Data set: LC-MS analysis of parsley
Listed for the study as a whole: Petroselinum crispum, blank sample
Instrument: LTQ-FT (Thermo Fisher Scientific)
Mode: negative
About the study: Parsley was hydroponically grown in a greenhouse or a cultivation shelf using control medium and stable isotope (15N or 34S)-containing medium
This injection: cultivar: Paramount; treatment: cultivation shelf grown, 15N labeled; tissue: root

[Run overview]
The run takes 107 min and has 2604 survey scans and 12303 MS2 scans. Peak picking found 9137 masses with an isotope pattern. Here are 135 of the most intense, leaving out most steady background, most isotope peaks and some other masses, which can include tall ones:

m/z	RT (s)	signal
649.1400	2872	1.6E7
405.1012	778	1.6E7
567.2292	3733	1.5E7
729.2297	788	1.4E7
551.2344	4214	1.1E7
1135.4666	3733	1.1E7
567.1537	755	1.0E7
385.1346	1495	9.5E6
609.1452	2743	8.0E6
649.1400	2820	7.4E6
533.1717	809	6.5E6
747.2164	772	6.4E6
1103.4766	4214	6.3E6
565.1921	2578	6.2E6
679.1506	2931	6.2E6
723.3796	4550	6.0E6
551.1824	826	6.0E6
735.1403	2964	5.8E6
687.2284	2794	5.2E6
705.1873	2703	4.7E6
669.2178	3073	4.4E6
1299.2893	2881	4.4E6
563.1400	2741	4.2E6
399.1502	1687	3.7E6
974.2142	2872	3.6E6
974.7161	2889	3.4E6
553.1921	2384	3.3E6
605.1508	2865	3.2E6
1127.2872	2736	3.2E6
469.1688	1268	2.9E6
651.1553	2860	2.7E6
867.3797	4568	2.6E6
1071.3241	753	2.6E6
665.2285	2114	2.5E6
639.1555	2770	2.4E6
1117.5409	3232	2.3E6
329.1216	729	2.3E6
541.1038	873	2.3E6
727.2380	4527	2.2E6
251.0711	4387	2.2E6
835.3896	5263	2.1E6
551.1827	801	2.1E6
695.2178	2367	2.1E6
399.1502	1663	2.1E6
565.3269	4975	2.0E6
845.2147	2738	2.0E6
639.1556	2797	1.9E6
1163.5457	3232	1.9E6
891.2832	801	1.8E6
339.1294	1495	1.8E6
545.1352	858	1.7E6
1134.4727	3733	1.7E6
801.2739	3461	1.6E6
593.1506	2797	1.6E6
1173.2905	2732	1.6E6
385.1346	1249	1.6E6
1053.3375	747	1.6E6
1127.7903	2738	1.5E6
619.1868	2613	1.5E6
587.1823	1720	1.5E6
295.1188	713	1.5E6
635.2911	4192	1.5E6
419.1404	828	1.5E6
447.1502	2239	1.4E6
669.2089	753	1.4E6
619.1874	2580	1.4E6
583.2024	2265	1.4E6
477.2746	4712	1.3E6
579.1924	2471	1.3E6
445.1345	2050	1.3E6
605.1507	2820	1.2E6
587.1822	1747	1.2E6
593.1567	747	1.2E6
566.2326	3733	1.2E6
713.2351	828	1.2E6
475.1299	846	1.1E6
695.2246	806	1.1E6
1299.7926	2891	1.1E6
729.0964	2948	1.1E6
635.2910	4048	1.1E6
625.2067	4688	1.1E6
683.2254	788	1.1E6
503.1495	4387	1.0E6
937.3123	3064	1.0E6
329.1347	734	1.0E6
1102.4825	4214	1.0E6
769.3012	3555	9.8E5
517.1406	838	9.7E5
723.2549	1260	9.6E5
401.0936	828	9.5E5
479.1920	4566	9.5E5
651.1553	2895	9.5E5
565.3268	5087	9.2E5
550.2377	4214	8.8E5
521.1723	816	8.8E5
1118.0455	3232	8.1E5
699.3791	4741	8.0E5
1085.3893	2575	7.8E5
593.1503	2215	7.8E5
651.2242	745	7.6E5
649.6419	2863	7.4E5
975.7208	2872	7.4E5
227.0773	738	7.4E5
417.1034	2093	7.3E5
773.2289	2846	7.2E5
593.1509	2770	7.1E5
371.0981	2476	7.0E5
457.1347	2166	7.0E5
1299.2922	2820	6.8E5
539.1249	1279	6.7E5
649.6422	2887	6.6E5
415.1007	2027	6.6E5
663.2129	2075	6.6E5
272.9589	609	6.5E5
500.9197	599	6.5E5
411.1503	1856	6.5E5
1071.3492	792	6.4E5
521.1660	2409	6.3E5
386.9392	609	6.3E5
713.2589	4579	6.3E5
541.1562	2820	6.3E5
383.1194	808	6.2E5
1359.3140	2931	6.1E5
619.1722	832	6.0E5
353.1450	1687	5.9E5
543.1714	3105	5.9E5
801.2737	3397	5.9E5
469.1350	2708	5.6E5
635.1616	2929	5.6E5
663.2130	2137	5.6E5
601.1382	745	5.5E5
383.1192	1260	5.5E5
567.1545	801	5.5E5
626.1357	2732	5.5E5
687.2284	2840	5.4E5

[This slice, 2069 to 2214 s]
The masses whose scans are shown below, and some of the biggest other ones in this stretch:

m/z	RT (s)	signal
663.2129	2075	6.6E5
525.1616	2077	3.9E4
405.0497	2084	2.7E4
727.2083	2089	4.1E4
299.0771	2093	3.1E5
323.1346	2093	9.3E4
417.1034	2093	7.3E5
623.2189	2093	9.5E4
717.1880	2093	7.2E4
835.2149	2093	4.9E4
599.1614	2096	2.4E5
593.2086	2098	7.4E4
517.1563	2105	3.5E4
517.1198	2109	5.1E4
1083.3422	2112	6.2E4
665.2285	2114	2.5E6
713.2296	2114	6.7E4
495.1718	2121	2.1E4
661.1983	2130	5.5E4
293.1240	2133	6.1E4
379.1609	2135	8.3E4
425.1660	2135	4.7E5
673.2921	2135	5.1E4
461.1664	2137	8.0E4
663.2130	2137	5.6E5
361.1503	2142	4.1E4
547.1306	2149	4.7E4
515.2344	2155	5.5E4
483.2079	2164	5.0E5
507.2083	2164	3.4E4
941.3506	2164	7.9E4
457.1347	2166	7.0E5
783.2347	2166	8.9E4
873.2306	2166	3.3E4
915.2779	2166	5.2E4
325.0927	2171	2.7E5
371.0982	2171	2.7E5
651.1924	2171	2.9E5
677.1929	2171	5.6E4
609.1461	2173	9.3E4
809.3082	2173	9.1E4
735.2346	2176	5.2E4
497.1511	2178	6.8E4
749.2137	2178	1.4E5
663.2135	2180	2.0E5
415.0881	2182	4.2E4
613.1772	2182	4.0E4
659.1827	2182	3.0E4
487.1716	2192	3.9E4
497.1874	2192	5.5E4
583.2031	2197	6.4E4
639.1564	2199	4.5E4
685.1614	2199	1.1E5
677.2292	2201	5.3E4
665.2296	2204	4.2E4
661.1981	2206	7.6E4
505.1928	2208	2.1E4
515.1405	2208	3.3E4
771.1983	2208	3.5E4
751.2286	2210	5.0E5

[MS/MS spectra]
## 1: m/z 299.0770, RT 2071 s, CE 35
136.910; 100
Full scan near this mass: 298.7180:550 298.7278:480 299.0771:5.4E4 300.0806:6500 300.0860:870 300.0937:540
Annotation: Tentative composition C13H15O8-. A better scan would help confirm this. Some main peaks are unassigned, so the spectrum may be mixed.

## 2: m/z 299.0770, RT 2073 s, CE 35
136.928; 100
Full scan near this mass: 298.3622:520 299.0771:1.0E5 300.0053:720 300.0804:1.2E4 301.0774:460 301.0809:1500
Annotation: Tentative composition C13H15O8-. A better scan would help confirm this. Some main peaks are unassigned, so the spectrum may be mixed.

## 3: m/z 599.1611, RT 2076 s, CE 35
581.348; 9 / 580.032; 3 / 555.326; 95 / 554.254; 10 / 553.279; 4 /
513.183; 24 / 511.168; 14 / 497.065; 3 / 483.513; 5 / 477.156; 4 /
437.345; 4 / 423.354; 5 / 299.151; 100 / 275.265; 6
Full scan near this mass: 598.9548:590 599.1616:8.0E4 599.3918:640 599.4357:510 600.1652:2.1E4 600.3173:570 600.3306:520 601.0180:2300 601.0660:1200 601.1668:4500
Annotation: Tentative composition C26H31O16-. Some main peaks are unassigned, so the spectrum may be mixed.

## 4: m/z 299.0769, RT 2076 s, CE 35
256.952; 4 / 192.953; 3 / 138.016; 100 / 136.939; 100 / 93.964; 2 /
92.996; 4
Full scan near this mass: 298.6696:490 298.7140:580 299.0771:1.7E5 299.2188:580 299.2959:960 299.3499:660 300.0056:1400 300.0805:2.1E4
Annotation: Tentative composition C13H15O8-. A better scan would help confirm this. Some main peaks are unassigned, so the spectrum may be mixed.

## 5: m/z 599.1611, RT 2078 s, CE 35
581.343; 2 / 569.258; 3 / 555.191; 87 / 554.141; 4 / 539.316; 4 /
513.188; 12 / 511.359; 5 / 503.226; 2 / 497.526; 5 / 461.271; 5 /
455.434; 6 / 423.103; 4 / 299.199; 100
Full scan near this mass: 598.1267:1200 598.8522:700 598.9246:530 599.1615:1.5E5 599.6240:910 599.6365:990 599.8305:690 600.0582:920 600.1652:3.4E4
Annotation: Candidate ion formulas, none certain: C34H26F3N2O3S-, score 0.34.

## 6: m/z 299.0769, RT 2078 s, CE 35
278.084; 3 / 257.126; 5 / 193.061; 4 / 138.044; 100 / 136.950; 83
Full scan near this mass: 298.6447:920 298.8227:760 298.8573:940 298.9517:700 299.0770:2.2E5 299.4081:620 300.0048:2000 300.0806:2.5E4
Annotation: Tentative composition C13H15O8-. A better scan would help confirm this. Some main peaks are unassigned, so the spectrum may be mixed.

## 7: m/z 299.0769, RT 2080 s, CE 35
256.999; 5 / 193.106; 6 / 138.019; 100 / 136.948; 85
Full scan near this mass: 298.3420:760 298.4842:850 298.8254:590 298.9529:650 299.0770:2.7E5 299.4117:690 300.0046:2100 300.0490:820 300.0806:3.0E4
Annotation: Tentative composition C13H15O8-. A better scan would help confirm this. Some main peaks are unassigned, so the spectrum may be mixed.

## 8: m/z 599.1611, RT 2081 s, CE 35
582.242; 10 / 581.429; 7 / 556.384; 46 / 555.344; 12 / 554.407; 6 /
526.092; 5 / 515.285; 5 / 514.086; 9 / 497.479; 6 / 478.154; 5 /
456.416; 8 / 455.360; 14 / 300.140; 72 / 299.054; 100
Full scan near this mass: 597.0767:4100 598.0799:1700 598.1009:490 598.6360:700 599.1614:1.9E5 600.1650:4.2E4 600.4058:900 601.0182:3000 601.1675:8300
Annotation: Tentative composition C26H31O16-.

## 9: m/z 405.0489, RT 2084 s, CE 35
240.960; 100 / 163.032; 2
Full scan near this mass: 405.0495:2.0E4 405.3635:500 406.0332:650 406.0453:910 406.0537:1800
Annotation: Tentative composition C15H17O11S-. A better scan would help confirm this.

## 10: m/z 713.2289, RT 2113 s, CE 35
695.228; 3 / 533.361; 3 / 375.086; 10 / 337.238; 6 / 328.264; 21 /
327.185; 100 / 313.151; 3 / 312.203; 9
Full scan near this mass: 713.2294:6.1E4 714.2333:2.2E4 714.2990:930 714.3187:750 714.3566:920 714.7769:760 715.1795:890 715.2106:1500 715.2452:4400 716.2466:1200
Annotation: Tentative composition C32H41O18-. A better scan would help confirm this. Some main peaks are unassigned, so the spectrum may be mixed.

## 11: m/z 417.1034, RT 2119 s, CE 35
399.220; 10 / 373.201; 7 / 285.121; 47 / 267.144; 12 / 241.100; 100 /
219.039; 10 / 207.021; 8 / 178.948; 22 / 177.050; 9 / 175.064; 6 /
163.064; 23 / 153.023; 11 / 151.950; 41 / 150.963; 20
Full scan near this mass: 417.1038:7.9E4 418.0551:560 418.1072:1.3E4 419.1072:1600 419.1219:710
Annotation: Candidate ion formulas, none certain: C13H27N2O7P2S-, score 0.34.

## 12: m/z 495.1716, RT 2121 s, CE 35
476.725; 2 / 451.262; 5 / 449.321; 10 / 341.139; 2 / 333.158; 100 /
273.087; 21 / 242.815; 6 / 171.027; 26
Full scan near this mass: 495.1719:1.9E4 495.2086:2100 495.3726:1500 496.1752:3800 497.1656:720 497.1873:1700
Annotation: Tentative composition C20H31O14-. This ion alone may not settle the call.

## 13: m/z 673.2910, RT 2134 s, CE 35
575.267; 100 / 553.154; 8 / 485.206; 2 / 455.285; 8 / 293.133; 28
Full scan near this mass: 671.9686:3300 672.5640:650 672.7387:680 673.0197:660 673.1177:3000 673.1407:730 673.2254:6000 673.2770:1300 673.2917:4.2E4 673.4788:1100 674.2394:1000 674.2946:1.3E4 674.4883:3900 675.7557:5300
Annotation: Candidate ion formulas, none certain: C33H45N4O9S-, score 0.10.

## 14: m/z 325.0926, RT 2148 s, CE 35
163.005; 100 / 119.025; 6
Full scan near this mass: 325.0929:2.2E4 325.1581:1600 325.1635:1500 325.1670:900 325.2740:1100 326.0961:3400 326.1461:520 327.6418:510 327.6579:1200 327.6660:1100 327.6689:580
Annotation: Tentative composition C15H17O8-. Confidence 0.89.

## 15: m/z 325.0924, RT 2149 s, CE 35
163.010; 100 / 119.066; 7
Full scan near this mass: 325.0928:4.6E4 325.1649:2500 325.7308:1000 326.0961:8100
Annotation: Tentative composition C15H17O8-. A better scan would help confirm this. Some main peaks are unassigned, so the spectrum may be mixed.

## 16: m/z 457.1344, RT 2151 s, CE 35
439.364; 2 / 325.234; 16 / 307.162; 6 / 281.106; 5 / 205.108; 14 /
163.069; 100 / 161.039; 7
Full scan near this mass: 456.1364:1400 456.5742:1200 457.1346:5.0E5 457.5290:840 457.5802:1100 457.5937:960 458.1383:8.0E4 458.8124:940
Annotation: Best formula C14H27N4O11P as [M-H]-; not identified further.
Peak formulas, by exact mass:
- m/z 205.108 C9H17O5-
- m/z 281.106 C13H18N2O3P-
- m/z 307.162 C11H23N4O6-

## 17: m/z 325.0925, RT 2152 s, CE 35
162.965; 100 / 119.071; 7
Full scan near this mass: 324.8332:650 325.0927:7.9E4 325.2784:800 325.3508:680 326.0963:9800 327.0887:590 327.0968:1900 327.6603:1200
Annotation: Tentative composition C15H17O8-. A better scan would help confirm this. Some main peaks are unassigned, so the spectrum may be mixed.

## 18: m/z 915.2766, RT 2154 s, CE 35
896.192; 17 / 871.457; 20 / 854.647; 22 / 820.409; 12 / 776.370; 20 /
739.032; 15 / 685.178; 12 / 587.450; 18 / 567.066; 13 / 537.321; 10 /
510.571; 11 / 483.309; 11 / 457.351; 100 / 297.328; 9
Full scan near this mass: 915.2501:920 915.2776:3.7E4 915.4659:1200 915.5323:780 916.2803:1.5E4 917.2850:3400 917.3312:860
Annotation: Tentative composition C40H51O24-.

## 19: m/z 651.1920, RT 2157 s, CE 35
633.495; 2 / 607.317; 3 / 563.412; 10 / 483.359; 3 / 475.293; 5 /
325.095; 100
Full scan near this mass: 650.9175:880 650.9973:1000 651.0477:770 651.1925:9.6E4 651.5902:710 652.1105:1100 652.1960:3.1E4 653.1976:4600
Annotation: Tentative composition C30H35O16-. A better scan would help confirm this.

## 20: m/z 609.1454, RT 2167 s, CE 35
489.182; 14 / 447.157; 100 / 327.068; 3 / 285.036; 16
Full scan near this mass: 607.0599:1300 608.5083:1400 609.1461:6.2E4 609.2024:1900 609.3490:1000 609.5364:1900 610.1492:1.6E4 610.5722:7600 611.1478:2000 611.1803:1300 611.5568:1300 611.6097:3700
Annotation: Ion formula C27H29O16-; adduct and structure open. A better scan would help confirm this. Some main peaks are unassigned, so the spectrum may be mixed.

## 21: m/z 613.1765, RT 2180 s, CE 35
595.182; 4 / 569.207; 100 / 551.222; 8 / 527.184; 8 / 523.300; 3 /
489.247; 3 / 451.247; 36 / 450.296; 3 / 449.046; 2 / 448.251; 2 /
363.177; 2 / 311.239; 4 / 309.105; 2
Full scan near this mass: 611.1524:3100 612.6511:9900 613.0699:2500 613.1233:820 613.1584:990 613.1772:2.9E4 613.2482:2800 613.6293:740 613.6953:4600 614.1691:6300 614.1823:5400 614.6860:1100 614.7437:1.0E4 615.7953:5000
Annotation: Tentative composition C27H33O16-. This ion alone may not settle the call. Some main peaks are unassigned, so the spectrum may be mixed.

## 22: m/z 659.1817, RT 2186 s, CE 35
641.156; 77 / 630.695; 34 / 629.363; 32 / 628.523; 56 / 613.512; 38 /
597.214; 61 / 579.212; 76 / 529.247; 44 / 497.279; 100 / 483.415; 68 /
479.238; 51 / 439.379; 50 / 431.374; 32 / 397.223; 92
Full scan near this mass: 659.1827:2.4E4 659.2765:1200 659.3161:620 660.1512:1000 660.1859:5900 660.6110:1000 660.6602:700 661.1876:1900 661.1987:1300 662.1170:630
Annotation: Tentative composition C28H35O18-. A better scan would help confirm this. Some main peaks are unassigned, so the spectrum may be mixed.

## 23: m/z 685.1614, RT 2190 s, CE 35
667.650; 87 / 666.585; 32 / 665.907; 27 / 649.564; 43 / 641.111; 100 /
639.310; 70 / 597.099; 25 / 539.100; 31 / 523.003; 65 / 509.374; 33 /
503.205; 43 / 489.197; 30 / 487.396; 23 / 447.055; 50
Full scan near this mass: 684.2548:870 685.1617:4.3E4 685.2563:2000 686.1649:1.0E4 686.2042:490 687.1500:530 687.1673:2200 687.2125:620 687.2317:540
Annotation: Tentative composition C29H33O19-. A better scan would help confirm this. Some main peaks are unassigned, so the spectrum may be mixed.

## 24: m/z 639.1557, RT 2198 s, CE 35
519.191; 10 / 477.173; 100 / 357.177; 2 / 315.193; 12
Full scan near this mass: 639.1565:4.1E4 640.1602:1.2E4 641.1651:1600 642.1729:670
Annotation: Ion formula C28H31O17-; adduct and structure open. A better scan would help confirm this.

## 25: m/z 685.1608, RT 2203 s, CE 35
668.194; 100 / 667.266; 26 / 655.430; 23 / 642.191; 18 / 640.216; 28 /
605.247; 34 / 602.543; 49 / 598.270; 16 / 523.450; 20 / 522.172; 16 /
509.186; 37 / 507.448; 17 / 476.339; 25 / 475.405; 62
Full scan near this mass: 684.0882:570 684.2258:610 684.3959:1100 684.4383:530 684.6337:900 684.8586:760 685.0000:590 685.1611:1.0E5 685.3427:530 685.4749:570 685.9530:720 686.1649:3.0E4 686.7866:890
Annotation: Tentative composition C29H33O19-. Some main peaks are unassigned, so the spectrum may be mixed.

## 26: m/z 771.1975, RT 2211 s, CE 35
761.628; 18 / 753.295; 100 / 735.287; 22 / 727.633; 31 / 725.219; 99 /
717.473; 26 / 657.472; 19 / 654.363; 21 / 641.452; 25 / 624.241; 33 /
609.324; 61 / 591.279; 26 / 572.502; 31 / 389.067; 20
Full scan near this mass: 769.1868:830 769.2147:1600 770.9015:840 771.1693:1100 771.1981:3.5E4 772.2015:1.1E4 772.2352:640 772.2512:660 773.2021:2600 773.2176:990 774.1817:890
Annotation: Tentative composition C33H39O21-. Some main peaks are unassigned, so the spectrum may be mixed.

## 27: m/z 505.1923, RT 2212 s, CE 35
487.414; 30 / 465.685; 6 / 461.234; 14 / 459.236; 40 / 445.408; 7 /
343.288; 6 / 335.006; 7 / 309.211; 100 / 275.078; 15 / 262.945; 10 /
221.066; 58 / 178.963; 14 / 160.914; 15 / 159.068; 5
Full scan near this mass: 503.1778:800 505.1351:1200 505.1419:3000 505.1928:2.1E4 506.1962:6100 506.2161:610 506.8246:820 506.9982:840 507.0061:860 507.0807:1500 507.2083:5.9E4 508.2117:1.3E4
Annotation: Tentative composition C22H33O13-. Some main peaks are unassigned, so the spectrum may be mixed.

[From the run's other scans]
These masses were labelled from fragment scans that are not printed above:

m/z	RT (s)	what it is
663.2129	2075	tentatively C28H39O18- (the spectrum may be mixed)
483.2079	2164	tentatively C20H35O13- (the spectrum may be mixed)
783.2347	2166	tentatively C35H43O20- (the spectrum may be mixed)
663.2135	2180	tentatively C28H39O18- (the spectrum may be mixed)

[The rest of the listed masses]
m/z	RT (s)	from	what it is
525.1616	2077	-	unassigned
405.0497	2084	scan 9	tentatively C15H17O11S-
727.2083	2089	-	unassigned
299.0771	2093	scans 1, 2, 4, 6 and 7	tentatively C13H15O8- (the spectrum may be mixed)
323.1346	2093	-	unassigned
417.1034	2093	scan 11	unassigned
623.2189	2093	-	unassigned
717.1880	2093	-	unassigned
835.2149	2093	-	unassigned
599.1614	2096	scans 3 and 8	tentatively C26H31O16- (the spectrum may be mixed)
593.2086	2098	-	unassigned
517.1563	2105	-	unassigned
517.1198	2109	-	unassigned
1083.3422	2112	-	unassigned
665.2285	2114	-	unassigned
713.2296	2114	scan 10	tentatively C32H41O18- (the spectrum may be mixed)
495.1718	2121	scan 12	tentatively C20H31O14-
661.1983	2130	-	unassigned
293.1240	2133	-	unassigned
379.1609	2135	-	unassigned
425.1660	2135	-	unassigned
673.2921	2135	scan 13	unassigned
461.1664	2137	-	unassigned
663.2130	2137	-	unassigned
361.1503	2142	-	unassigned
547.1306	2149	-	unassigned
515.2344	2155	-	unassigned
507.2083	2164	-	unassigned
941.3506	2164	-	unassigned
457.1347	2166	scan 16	probably C14H27N4O11P [M-H]-
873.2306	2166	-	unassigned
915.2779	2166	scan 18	tentatively C40H51O24-
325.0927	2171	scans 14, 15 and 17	tentatively C15H17O8-
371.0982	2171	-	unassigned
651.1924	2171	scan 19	tentatively C30H35O16-
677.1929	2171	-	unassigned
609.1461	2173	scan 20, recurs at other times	probably C27H29O16- (the spectrum may be mixed) (perhaps background, or a peak's tail)
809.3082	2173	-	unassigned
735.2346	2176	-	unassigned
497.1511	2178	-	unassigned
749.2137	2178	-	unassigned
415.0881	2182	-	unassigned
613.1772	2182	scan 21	tentatively C27H33O16- (the spectrum may be mixed)
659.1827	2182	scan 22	tentatively C28H35O18- (the spectrum may be mixed)
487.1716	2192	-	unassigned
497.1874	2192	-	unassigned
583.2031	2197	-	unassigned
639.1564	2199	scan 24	probably C28H31O17-
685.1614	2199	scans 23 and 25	tentatively C29H33O19- (the spectrum may be mixed)
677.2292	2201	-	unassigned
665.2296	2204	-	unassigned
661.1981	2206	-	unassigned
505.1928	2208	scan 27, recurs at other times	tentatively C22H33O13- (the spectrum may be mixed) (perhaps background, or a peak's tail)
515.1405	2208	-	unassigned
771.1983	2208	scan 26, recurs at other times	tentatively C33H39O21- (the spectrum may be mixed) (perhaps background, or a peak's tail)
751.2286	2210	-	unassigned